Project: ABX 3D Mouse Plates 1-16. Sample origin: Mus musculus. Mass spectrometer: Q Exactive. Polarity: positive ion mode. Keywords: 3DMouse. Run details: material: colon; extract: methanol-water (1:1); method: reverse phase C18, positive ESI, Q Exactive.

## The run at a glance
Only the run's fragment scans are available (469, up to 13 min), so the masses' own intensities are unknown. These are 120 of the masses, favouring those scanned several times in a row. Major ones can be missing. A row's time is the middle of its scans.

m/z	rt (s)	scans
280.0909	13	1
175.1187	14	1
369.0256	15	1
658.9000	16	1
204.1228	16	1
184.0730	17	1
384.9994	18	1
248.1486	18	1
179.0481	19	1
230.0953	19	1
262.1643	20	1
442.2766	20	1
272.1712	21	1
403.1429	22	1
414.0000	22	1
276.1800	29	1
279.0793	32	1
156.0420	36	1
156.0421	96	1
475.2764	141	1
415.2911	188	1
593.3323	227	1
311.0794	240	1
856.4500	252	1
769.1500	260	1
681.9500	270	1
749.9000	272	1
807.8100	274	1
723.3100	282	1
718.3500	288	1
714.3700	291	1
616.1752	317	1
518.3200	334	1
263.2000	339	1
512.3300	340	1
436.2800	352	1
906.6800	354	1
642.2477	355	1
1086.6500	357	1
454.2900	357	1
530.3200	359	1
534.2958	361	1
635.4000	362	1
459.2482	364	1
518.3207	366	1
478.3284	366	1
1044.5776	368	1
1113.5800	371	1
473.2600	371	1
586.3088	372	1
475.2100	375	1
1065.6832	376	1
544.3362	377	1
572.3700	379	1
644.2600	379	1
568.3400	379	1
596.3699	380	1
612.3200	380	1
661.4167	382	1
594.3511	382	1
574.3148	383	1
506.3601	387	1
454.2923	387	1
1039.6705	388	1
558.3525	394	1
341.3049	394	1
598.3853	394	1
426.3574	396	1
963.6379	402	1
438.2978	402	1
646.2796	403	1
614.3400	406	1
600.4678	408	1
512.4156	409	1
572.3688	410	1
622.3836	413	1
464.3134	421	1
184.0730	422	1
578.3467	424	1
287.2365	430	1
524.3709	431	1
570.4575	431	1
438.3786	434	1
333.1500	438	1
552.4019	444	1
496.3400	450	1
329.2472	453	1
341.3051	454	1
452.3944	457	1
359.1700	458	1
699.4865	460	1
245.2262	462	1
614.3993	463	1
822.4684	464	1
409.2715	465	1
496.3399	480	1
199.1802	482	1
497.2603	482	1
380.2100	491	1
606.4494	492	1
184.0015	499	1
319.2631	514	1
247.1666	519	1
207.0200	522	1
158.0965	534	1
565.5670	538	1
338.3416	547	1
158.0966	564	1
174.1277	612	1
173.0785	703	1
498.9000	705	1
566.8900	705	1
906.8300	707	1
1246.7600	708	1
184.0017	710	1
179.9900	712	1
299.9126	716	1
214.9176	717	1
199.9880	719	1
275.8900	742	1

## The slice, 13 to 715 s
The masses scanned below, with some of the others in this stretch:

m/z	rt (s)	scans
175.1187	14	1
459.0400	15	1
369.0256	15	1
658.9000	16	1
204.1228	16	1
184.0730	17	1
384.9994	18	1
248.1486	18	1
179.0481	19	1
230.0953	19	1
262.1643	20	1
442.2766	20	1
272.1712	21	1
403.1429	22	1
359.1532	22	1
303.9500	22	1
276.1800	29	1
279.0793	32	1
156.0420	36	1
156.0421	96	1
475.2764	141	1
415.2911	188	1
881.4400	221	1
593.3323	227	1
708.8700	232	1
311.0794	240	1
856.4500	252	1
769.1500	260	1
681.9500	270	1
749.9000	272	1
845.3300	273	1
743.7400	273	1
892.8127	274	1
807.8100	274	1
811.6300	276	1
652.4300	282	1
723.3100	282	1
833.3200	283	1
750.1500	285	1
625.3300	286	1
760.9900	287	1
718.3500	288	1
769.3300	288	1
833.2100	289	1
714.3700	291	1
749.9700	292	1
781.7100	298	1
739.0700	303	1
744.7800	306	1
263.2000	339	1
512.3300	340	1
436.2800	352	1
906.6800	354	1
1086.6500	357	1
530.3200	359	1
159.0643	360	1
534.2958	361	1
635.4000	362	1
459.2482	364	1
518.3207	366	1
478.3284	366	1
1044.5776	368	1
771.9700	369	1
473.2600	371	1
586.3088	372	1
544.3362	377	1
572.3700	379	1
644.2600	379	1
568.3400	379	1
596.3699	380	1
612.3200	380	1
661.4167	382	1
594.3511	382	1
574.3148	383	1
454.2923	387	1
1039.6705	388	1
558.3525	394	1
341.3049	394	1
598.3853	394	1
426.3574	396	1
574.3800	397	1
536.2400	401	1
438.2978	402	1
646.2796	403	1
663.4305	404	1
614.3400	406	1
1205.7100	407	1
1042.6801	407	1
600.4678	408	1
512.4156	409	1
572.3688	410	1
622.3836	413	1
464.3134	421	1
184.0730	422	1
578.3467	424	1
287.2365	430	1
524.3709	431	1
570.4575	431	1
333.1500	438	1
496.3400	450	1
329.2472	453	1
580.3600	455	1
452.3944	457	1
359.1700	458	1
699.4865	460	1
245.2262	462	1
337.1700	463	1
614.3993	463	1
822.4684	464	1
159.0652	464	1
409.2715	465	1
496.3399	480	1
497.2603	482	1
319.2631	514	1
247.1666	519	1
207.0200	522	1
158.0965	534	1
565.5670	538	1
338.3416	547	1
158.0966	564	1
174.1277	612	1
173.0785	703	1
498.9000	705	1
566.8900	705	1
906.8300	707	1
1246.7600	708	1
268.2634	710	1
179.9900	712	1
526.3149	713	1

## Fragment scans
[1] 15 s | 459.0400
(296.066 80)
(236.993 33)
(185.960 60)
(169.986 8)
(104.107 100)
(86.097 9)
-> Low-mass fragments fit 104.107 C5H14NO+, 86.097 C5H12N+. Possible markers: 104.107 (choline).

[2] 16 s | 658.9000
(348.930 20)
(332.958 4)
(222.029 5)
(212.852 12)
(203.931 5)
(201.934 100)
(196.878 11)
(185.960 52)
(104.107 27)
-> Likely inorganic or metal-containing ion. Estimated probability 0.80.

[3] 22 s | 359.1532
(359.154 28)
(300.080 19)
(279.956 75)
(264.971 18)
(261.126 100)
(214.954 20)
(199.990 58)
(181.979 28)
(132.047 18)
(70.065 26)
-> Ion formula C12H24N4NaO7+; adduct and structure open. Another ion of the same compound would help confirm this. Much of the strong signal is not assigned to this ion.

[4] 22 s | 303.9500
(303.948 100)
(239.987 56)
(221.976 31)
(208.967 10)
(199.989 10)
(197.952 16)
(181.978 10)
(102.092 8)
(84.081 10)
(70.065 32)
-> Likely inorganic or metal-containing ion. Estimated probability 0.80.

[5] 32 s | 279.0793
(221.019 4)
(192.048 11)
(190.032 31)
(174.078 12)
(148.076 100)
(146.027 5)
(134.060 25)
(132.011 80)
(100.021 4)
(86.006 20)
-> [M+H]+ of C13H14N2O3S; best candidate, uncertain: O=C(O)C1CSC(Cc2c[nH]c3ccc(O)cc23)N1. Estimated probability 0.65.
Ranked candidates for C13H14N2O3S [M+H]+: O=C(O)C1CSC(Cc2c[nH]c3ccc(O)cc23)N1: 0.65; something else: 0.35
Fragment ions: m/z 192.048 C10H10NOS+ loss of C3H5NO2; m/z 190.032 C10H8NOS+ loss of C3H7NO2; m/z 174.078 C10H10N2O+•; m/z 148.076 C9H10NO+ loss of C4H5NO2S; m/z 146.027 C5H8NO2S+ loss of C8H7NO; m/z 134.060 C8H8NO+ loss of C5H7NO2S; m/z 132.011 C4H6NO2S+ loss of C9H9NO; m/z 100.021 C4H6NS+ loss of C9H9NO3; m/z 86.006 C3H4NS+ loss of C10H11NO3

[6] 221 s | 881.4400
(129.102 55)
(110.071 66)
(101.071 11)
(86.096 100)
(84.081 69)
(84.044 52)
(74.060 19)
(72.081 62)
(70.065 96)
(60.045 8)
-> Tentative composition C43H61N8O12+. Another ion of the same compound would help confirm this. Estimated probability 0.58.
Fragment ions: m/z 129.102 C6H13N2O+; m/z 110.071 C5H8N3+; m/z 101.071 C4H9N2O+; m/z 86.096 C5H12N+; m/z 84.081 C5H10N+; m/z 84.044 C4H6NO+; m/z 74.060 C3H8NO+; m/z 72.081 C4H10N+; m/z 70.065 C4H8N+; m/z 60.045 C2H6NO+

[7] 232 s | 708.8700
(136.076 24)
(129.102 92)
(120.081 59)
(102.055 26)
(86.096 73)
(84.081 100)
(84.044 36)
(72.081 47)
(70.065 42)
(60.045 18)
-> Low-mass fragments fit 136.076 C8H10NO+, 129.102 C6H13N2O+, 120.081 C8H10N+, 102.055 C4H8NO2+, 86.096 C5H12N+, 84.081 C5H10N+, 84.044 C4H6NO+, 72.081 C4H10N+, 70.065 C4H8N+, 60.045 C2H6NO+. Possible markers: 136.076 (tyrosine immonium), 120.081 (phenylalanine immonium), 86.096 (leucine or isoleucine immonium).

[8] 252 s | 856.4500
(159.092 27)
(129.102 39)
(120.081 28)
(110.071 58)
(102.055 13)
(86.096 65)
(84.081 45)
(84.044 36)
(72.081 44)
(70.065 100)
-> Low-mass fragments fit 159.092 C10H11N2+, 129.102 C6H13N2O+, 120.081 C8H10N+, 110.071 C5H8N3+, 102.055 C4H8NO2+, 86.096 C5H12N+, 84.081 C5H10N+, 84.044 C4H6NO+, 72.081 C4H10N+, 70.065 C4H8N+. Possible markers: 159.092 (tryptophan immonium), 120.081 (phenylalanine immonium), 110.071 (histidine immonium).

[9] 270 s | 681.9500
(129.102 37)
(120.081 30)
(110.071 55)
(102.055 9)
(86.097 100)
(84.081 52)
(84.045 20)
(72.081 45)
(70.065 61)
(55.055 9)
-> Low-mass fragments fit 129.102 C6H13N2O+, 120.081 C8H10N+, 110.071 C5H8N3+, 102.055 C4H8NO2+, 86.097 C5H12N+, 84.081 C5H10N+, 84.045 C4H6NO+, 72.081 C4H10N+, 70.065 C4H8N+, 55.055 C4H7+. Possible markers: 120.081 (phenylalanine immonium), 110.071 (histidine immonium), 86.097 (leucine or isoleucine immonium).

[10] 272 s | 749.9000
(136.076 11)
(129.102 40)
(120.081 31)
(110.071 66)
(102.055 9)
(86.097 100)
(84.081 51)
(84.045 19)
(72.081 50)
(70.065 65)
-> Low-mass fragments fit 136.076 C8H10NO+, 129.102 C6H13N2O+, 120.081 C8H10N+, 110.071 C5H8N3+, 102.055 C4H8NO2+, 86.097 C5H12N+, 84.081 C5H10N+, 84.045 C4H6NO+, 72.081 C4H10N+, 70.065 C4H8N+. Possible markers: 120.081 (phenylalanine immonium), 110.071 (histidine immonium), 86.097 (leucine or isoleucine immonium).

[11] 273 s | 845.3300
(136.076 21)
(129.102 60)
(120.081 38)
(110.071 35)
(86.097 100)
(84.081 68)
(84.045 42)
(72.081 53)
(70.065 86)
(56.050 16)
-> Low-mass fragments fit 136.076 C8H10NO+, 129.102 C6H13N2O+, 120.081 C8H10N+, 110.071 C5H8N3+, 86.097 C5H12N+, 84.081 C5H10N+, 84.045 C4H6NO+, 72.081 C4H10N+, 70.065 C4H8N+, 56.050 C3H6N+. Possible markers: 136.076 (tyrosine immonium), 120.081 (phenylalanine immonium), 110.071 (histidine immonium).

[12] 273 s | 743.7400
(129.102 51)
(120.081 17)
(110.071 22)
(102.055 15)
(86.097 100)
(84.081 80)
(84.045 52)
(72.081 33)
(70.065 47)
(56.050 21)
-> Low-mass fragments fit 129.102 C6H13N2O+, 120.081 C8H10N+, 110.071 C5H8N3+, 102.055 C4H8NO2+, 86.097 C5H12N+, 84.081 C5H10N+, 84.045 C4H6NO+, 72.081 C4H10N+, 70.065 C4H8N+, 56.050 C3H6N+. Possible markers: 120.081 (phenylalanine immonium), 110.071 (histidine immonium), 86.097 (leucine or isoleucine immonium). Candidate ion formulas, none certain: C49H95N2O2+, score 0.39.

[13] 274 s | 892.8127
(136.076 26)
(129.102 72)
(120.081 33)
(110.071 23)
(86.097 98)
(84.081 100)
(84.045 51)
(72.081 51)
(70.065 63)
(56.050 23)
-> Low-mass fragments fit 136.076 C8H10NO+, 129.102 C6H13N2O+, 120.081 C8H10N+, 110.071 C5H8N3+, 86.097 C5H12N+, 84.081 C5H10N+, 84.045 C4H6NO+, 72.081 C4H10N+, 70.065 C4H8N+, 56.050 C3H6N+. Possible markers: 136.076 (tyrosine immonium), 120.081 (phenylalanine immonium), 110.071 (histidine immonium).

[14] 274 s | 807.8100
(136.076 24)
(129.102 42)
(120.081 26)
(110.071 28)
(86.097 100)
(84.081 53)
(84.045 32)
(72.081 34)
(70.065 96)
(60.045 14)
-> Low-mass fragments fit 136.076 C8H10NO+, 129.102 C6H13N2O+, 120.081 C8H10N+, 110.071 C5H8N3+, 86.097 C5H12N+, 84.081 C5H10N+, 84.045 C4H6NO+, 72.081 C4H10N+, 70.065 C4H8N+, 60.045 C2H6NO+. Possible markers: 136.076 (tyrosine immonium), 120.081 (phenylalanine immonium), 110.071 (histidine immonium).

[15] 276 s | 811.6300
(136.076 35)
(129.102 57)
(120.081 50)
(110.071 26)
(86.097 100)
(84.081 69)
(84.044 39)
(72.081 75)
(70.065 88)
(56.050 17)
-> Low-mass fragments fit 136.076 C8H10NO+, 129.102 C6H13N2O+, 120.081 C8H10N+, 110.071 C5H8N3+, 86.097 C5H12N+, 84.081 C5H10N+, 84.044 C4H6NO+, 72.081 C4H10N+, 70.065 C4H8N+, 56.050 C3H6N+. Possible markers: 136.076 (tyrosine immonium), 120.081 (phenylalanine immonium), 110.071 (histidine immonium).

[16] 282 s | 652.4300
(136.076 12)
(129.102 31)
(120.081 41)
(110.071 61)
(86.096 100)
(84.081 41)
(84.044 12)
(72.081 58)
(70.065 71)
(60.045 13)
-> Low-mass fragments fit 136.076 C8H10NO+, 129.102 C6H13N2O+, 120.081 C8H10N+, 110.071 C5H8N3+, 86.096 C5H12N+, 84.081 C5H10N+, 84.044 C4H6NO+, 72.081 C4H10N+, 70.065 C4H8N+, 60.045 C2H6NO+. Possible markers: 120.081 (phenylalanine immonium), 110.071 (histidine immonium), 86.096 (leucine or isoleucine immonium).

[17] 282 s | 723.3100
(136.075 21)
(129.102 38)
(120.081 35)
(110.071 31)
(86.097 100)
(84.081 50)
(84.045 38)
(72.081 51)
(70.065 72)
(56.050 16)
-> Low-mass fragments fit 136.075 C8H10NO+, 129.102 C6H13N2O+, 120.081 C8H10N+, 110.071 C5H8N3+, 86.097 C5H12N+, 84.081 C5H10N+, 84.045 C4H6NO+, 72.081 C4H10N+, 70.065 C4H8N+, 56.050 C3H6N+. Possible markers: 136.075 (tyrosine immonium), 120.081 (phenylalanine immonium), 110.071 (histidine immonium).

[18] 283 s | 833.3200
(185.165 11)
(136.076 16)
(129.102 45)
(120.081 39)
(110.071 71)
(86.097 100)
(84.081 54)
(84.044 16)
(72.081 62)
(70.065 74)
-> Low-mass fragments fit 136.076 C8H10NO+, 129.102 C6H13N2O+, 120.081 C8H10N+, 110.071 C5H8N3+, 86.097 C5H12N+, 84.081 C5H10N+, 84.044 C4H6NO+, 72.081 C4H10N+, 70.065 C4H8N+. Possible markers: 136.076 (tyrosine immonium), 120.081 (phenylalanine immonium), 110.071 (histidine immonium).

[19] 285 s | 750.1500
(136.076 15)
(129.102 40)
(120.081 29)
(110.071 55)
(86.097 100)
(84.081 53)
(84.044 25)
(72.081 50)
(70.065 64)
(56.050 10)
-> Low-mass fragments fit 136.076 C8H10NO+, 129.102 C6H13N2O+, 120.081 C8H10N+, 110.071 C5H8N3+, 86.097 C5H12N+, 84.081 C5H10N+, 84.044 C4H6NO+, 72.081 C4H10N+, 70.065 C4H8N+, 56.050 C3H6N+. Possible markers: 120.081 (phenylalanine immonium), 110.071 (histidine immonium), 86.097 (leucine or isoleucine immonium).

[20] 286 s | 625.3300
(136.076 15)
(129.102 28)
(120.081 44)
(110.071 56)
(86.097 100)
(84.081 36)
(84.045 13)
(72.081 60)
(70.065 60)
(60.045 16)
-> Low-mass fragments fit 136.076 C8H10NO+, 129.102 C6H13N2O+, 120.081 C8H10N+, 110.071 C5H8N3+, 86.097 C5H12N+, 84.081 C5H10N+, 84.045 C4H6NO+, 72.081 C4H10N+, 70.065 C4H8N+, 60.045 C2H6NO+. Possible markers: 120.081 (phenylalanine immonium), 110.071 (histidine immonium), 86.097 (leucine or isoleucine immonium).

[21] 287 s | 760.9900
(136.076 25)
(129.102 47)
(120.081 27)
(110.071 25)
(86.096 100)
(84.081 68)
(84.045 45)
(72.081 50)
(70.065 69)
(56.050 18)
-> Low-mass fragments fit 136.076 C8H10NO+, 129.102 C6H13N2O+, 120.081 C8H10N+, 110.071 C5H8N3+, 86.096 C5H12N+, 84.081 C5H10N+, 84.045 C4H6NO+, 72.081 C4H10N+, 70.065 C4H8N+, 56.050 C3H6N+. Possible markers: 136.076 (tyrosine immonium), 120.081 (phenylalanine immonium), 110.071 (histidine immonium).

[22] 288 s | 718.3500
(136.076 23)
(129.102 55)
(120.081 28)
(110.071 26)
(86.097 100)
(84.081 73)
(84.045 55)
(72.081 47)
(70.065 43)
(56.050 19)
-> Low-mass fragments fit 136.076 C8H10NO+, 129.102 C6H13N2O+, 120.081 C8H10N+, 110.071 C5H8N3+, 86.097 C5H12N+, 84.081 C5H10N+, 84.045 C4H6NO+, 72.081 C4H10N+, 70.065 C4H8N+, 56.050 C3H6N+. Possible markers: 136.076 (tyrosine immonium), 120.081 (phenylalanine immonium), 110.071 (histidine immonium).

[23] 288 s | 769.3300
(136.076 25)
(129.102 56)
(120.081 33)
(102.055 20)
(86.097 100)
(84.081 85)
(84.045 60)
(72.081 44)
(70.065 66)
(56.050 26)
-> Low-mass fragments fit 136.076 C8H10NO+, 129.102 C6H13N2O+, 120.081 C8H10N+, 102.055 C4H8NO2+, 86.097 C5H12N+, 84.081 C5H10N+, 84.045 C4H6NO+, 72.081 C4H10N+, 70.065 C4H8N+, 56.050 C3H6N+. Possible markers: 136.076 (tyrosine immonium), 120.081 (phenylalanine immonium), 86.097 (leucine or isoleucine immonium).

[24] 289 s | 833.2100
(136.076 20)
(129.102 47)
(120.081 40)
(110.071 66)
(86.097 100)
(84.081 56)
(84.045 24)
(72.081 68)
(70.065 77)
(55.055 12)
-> Low-mass fragments fit 136.076 C8H10NO+, 129.102 C6H13N2O+, 120.081 C8H10N+, 110.071 C5H8N3+, 86.097 C5H12N+, 84.081 C5H10N+, 84.045 C4H6NO+, 72.081 C4H10N+, 70.065 C4H8N+, 55.055 C4H7+. Possible markers: 136.076 (tyrosine immonium), 120.081 (phenylalanine immonium), 110.071 (histidine immonium).

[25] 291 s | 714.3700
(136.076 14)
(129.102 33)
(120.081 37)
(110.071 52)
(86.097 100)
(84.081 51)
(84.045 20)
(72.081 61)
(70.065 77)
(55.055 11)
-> Low-mass fragments fit 136.076 C8H10NO+, 129.102 C6H13N2O+, 120.081 C8H10N+, 110.071 C5H8N3+, 86.097 C5H12N+, 84.081 C5H10N+, 84.045 C4H6NO+, 72.081 C4H10N+, 70.065 C4H8N+, 55.055 C4H7+. Possible markers: 120.081 (phenylalanine immonium), 110.071 (histidine immonium), 86.097 (leucine or isoleucine immonium).

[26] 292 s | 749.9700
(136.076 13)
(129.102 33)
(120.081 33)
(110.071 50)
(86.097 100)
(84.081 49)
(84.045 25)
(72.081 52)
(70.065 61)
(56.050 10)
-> Low-mass fragments fit 136.076 C8H10NO+, 129.102 C6H13N2O+, 120.081 C8H10N+, 110.071 C5H8N3+, 86.097 C5H12N+, 84.081 C5H10N+, 84.045 C4H6NO+, 72.081 C4H10N+, 70.065 C4H8N+, 56.050 C3H6N+. Possible markers: 120.081 (phenylalanine immonium), 110.071 (histidine immonium), 86.097 (leucine or isoleucine immonium).

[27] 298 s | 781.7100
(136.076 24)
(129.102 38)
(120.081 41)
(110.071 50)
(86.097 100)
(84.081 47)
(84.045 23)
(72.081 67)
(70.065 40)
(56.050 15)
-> Low-mass fragments fit 136.076 C8H10NO+, 129.102 C6H13N2O+, 120.081 C8H10N+, 110.071 C5H8N3+, 86.097 C5H12N+, 84.081 C5H10N+, 84.045 C4H6NO+, 72.081 C4H10N+, 70.065 C4H8N+, 56.050 C3H6N+. Possible markers: 136.076 (tyrosine immonium), 120.081 (phenylalanine immonium), 110.071 (histidine immonium).

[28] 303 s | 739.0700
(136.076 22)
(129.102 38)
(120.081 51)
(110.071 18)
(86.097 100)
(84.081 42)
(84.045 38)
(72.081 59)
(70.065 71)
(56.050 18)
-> Low-mass fragments fit 136.076 C8H10NO+, 129.102 C6H13N2O+, 120.081 C8H10N+, 110.071 C5H8N3+, 86.097 C5H12N+, 84.081 C5H10N+, 84.045 C4H6NO+, 72.081 C4H10N+, 70.065 C4H8N+, 56.050 C3H6N+. Possible markers: 136.076 (tyrosine immonium), 120.081 (phenylalanine immonium), 110.071 (histidine immonium).

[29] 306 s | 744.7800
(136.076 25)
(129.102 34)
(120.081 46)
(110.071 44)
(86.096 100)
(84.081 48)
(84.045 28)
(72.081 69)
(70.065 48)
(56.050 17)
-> Low-mass fragments fit 136.076 C8H10NO+, 129.102 C6H13N2O+, 120.081 C8H10N+, 110.071 C5H8N3+, 86.096 C5H12N+, 84.081 C5H10N+, 84.045 C4H6NO+, 72.081 C4H10N+, 70.065 C4H8N+, 56.050 C3H6N+. Possible markers: 136.076 (tyrosine immonium), 120.081 (phenylalanine immonium), 110.071 (histidine immonium).

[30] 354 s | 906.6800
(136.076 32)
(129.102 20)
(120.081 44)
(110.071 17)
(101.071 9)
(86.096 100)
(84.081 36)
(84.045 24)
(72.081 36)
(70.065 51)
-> Low-mass fragments fit 136.076 C8H10NO+, 129.102 C6H13N2O+, 120.081 C8H10N+, 110.071 C5H8N3+, 101.071 C4H9N2O+, 86.096 C5H12N+, 84.081 C5H10N+, 84.045 C4H6NO+, 72.081 C4H10N+, 70.065 C4H8N+. Possible markers: 136.076 (tyrosine immonium), 120.081 (phenylalanine immonium), 110.071 (histidine immonium).

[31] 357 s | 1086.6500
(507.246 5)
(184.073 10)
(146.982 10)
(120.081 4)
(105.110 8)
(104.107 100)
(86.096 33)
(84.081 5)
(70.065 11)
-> Low-mass fragments fit 104.107 C5H14NO+, 86.096 C5H12N+, 70.065 C4H8N+. Possible markers: 104.107 (choline).

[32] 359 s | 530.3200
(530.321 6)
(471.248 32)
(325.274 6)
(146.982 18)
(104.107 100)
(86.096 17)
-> A weak lead: LPC 17:1, C25H50NO7P, [M+Na]+. Estimated probability 0.66.
Fragment ions: m/z 530.321 precursor; m/z 471.248 C22H41NaO7P+ loss of C3H9N; m/z 325.274 C20H37O3+; m/z 146.982 C2H5NaO4P+; m/z 104.107 C5H14NO+; m/z 86.096 C5H12N+

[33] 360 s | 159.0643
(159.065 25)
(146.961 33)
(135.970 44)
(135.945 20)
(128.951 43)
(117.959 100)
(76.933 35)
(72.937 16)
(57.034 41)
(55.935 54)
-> Likely formula C7H10O4 ([M+H]+, ion C7H11O4+). Much of the strong signal is not assigned to this ion.

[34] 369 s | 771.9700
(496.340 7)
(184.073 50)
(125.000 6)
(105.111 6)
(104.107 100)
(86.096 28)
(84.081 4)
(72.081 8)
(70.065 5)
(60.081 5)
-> Low-mass fragments fit 104.107 C5H14NO+, 86.096 C5H12N+, 72.081 C4H10N+, 70.065 C4H8N+, 60.081 C3H10N+. Possible markers: 104.107 (choline).

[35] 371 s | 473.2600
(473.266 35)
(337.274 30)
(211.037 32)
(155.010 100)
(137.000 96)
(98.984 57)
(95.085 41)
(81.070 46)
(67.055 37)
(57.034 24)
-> Low-mass fragments fit 95.085 C7H11+, 81.070 C6H9+, 67.055 C5H7+, 57.034 C3H5O+.

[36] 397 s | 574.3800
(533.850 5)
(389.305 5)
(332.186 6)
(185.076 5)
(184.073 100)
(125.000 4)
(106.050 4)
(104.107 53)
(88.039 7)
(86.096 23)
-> Low-mass fragments fit 104.107 C5H14NO+, 88.039 C3H6NO2+, 86.096 C5H12N+. Possible markers: 104.107 (choline).

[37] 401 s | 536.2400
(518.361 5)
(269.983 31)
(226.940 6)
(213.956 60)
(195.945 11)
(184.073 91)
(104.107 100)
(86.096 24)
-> Low-mass fragments fit 104.107 C5H14NO+, 86.096 C5H12N+. Possible markers: 104.107 (choline).

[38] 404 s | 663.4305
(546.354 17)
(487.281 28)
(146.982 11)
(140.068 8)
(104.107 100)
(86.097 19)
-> Tentative composition C31H65N2NaO9P+. Another ion of the same compound would help confirm this. Estimated probability 0.70.
Fragment ions: m/z 487.281 C23H45NaO7P+ loss of C8H20N2O2; m/z 146.982 C2H5NaO4P+; m/z 140.068 C5H11NNaO2+; m/z 104.107 C5H14NO+; m/z 86.097 C5H12N+

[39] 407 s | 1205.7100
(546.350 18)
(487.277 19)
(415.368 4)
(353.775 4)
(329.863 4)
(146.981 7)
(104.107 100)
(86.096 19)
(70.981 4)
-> Low-mass fragments fit 104.107 C5H14NO+, 86.096 C5H12N+. Possible markers: 104.107 (choline), 86.096 (leucine or isoleucine immonium).

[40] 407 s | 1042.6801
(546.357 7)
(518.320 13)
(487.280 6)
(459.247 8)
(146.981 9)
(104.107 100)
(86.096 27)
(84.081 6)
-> Low-mass fragments fit 104.107 C5H14NO+, 86.096 C5H12N+, 84.081 C5H10N+. Possible markers: 104.107 (choline), 86.096 (leucine or isoleucine immonium).

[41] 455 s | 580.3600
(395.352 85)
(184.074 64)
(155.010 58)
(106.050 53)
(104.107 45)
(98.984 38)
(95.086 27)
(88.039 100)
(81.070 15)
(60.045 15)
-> A weak lead: LPS 22:1, C28H54NO9P, [M+H]+. Estimated probability 0.55.
Fragment ions: m/z 395.352 C25H47O3+ loss of C3H8NO6P; m/z 184.074 C5H15NO4P+; m/z 155.010 C3H8O5P+; m/z 106.050 C3H8NO3+; m/z 104.107 C5H14NO+; m/z 98.984 H4O4P+; m/z 95.086 C7H11+; m/z 88.039 C3H6NO2+; m/z 81.070 C6H9+; m/z 60.045 C2H6NO+

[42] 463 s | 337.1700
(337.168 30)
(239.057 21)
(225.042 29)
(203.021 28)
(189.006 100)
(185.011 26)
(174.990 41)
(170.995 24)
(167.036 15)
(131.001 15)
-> Probably not a sample metabolite as such: nickel adduct ion, NiC15H35O2S+. Estimated probability 0.66.

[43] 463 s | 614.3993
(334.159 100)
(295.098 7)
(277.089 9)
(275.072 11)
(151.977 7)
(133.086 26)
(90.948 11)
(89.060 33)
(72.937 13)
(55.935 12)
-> Low-mass fragments fit 133.086 C6H13O3+, 89.060 C4H9O2+. Possible markers: 133.086 (polyethylene glycol unit), 89.060 (polyethylene glycol unit).

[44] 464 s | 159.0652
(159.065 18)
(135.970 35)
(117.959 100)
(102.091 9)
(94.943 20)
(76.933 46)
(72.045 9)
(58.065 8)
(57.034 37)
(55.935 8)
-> Tentative composition C7H11O4+. A better scan would help confirm this.

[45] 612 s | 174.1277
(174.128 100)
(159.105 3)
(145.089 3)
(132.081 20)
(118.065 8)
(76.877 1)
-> [M+H]+ of C12H15N; a weak lead is 2,2,4-Trimethyl-1,2-dihydroquinoline, CC1=CC(C)(C)Nc2ccccc21 or something close to it. Estimated probability 0.55.
Ranked candidates for C12H15N [M+H]+: 2,2,4-Trimethyl-1,2-dihydroquinoline, CC1=CC(C)(C)Nc2ccccc21: 0.33; something else: 0.67
Fragment ions: m/z 174.128 precursor; m/z 159.105 C11H13N+•; m/z 145.089 C10H11N+•; m/z 132.081 C9H10N+ loss of C3H6; m/z 118.065 C8H8N+ loss of C4H8

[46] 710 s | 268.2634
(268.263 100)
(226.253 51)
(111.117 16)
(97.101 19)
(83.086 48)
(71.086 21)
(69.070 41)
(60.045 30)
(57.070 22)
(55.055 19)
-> Likely formula C17H33NO ([M+H]+, ion C17H34NO+). Estimated probability 0.77.
Ranked candidates for C17H33NO [M+H]+: N-[(E)-pentadec-2-enyl]acetamide, CCCCCCCCCCCCC=CCNC(C)=O: 0.26; something else: 0.74
Fragment ions: m/z 268.263 precursor; m/z 226.253 C15H32N+ loss of C2H2O; m/z 111.117 C8H15+ loss of C9H19NO; m/z 97.101 C7H13+ loss of C10H21NO; m/z 83.086 C6H11+ loss of C11H23NO; m/z 71.086 C5H11+ loss of C12H23NO; m/z 69.070 C5H9+ loss of C12H25NO; m/z 60.045 C2H6NO+; m/z 57.070 C4H9+; m/z 55.055 C4H7+

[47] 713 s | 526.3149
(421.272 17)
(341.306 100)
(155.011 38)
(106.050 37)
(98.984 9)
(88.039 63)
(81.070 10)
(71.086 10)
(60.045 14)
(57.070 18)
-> A weak lead: LPS 18:0, C24H48NO9P, [M+H]+. Estimated probability 0.68.
Fragment ions: m/z 421.272 C21H42O6P+ loss of C3H7NO3; m/z 341.306 C21H41O3+ loss of C3H8NO6P; m/z 155.011 C3H8O5P+; m/z 106.050 C3H8NO3+; m/z 98.984 H4O4P+; m/z 88.039 C3H6NO2+; m/z 81.070 C6H9+; m/z 71.086 C5H11+; m/z 60.045 C2H6NO+; m/z 57.070 C4H9+

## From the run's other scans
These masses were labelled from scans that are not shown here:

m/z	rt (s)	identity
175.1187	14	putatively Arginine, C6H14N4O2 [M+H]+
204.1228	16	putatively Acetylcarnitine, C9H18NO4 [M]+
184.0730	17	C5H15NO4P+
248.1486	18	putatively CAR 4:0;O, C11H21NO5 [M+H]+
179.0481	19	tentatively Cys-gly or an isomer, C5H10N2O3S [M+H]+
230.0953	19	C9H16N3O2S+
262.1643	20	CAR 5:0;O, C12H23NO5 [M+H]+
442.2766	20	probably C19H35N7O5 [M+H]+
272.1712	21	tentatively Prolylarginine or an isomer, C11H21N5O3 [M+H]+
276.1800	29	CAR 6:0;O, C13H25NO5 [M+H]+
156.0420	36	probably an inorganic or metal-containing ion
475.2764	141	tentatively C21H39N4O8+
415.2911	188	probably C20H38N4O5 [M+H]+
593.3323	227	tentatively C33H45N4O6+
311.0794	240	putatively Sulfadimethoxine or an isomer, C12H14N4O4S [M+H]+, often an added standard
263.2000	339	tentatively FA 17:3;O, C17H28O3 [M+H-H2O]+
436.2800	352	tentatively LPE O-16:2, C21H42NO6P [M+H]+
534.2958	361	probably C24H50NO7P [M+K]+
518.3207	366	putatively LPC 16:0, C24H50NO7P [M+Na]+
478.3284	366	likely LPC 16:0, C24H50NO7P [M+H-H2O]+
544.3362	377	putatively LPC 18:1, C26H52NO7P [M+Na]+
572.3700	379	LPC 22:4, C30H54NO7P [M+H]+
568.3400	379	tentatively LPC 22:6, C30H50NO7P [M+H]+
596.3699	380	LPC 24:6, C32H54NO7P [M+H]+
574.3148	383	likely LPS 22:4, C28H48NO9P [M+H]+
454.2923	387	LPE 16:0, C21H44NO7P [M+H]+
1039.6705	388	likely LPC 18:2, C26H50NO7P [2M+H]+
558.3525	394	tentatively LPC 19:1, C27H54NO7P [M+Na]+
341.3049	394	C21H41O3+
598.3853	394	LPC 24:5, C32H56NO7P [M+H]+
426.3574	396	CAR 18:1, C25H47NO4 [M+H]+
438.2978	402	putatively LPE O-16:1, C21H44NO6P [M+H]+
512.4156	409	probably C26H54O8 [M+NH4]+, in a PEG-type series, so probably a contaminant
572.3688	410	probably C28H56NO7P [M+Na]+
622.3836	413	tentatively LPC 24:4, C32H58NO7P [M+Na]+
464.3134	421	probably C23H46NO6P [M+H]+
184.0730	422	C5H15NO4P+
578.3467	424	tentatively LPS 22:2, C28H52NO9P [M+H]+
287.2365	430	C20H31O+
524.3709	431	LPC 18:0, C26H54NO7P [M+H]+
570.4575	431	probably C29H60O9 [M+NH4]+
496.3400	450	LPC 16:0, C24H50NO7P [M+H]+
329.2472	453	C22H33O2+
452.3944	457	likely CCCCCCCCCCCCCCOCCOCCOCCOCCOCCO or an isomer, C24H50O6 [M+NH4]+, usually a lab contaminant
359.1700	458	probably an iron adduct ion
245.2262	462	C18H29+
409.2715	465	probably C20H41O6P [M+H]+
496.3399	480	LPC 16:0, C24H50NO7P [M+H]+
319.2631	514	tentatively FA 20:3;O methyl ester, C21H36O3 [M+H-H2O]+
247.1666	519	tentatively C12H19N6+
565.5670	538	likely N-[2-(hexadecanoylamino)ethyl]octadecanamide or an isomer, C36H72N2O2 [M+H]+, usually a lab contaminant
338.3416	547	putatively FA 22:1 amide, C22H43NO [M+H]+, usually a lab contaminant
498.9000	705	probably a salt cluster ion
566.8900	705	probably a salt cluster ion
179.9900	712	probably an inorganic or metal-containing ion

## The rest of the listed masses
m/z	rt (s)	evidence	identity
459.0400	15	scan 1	unassigned
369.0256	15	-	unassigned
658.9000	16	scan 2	probably an inorganic or metal-containing ion
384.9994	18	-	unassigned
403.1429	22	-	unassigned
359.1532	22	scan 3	probably C12H24N4NaO7+ (the spectrum may be mixed)
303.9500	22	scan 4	probably an inorganic or metal-containing ion
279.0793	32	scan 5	tentatively O=C(O)C1CSC(Cc2c[nH]c3ccc(O)cc23)N1, C13H14N2O3S [M+H]+
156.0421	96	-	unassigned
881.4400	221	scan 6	tentatively C43H61N8O12+
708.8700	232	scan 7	unassigned
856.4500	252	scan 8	unassigned
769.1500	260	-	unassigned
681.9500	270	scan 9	unassigned
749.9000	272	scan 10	unassigned
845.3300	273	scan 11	unassigned
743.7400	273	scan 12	unassigned
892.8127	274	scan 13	unassigned
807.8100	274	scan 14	unassigned
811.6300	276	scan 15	unassigned
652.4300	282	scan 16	unassigned
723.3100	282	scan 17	unassigned
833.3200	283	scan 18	unassigned
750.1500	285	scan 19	unassigned
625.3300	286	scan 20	unassigned
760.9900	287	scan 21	unassigned
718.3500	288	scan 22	unassigned
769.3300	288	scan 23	unassigned
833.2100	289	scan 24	unassigned
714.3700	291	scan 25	unassigned
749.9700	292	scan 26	unassigned
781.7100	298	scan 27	unassigned
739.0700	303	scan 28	unassigned
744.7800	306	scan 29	unassigned
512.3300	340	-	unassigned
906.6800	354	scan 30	unassigned
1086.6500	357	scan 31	unassigned
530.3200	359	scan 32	tentatively LPC 17:1, C25H50NO7P [M+Na]+, often an added standard
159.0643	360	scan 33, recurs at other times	probably C7H10O4 [M+H]+ (the spectrum may be mixed) (perhaps background, or a peak's tail)
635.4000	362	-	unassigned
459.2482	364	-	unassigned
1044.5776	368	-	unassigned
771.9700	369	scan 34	unassigned
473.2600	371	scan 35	unassigned
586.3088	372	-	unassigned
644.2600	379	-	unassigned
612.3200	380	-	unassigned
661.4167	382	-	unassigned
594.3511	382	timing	probably [M+Na]+ of the molecule that gives 572.3700 (LPC 22:4)
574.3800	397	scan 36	unassigned
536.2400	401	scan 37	unassigned
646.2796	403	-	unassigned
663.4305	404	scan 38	tentatively C31H65N2NaO9P+
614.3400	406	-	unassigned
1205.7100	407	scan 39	unassigned
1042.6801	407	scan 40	unassigned
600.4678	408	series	probably an ethoxylated polymer, one of a series with steps of C2H4O
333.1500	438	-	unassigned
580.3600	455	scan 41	tentatively LPS 22:1, C28H54NO9P [M+H]+
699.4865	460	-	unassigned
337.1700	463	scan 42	probably a nickel adduct ion
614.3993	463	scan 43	unassigned
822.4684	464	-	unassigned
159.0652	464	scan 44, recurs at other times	tentatively C7H11O4+ (perhaps background, or a peak's tail)
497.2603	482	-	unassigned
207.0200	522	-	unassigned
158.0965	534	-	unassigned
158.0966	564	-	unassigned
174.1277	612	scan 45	tentatively 2,2,4-Trimethyl-1,2-dihydroquinoline or an isomer, C12H15N [M+H]+, usually a lab contaminant
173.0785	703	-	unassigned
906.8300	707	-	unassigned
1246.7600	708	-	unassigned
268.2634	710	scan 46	probably C17H33NO [M+H]+
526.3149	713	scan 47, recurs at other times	tentatively LPS 18:0, C24H48NO9P [M+H]+ (perhaps background, or a peak's tail)

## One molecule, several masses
- At 379 s, 2 masses probably come from one molecule, LPC 22:4 (C30H54NO7P): 572.3700 [M+H]+ and 594.3511 [M+Na]+.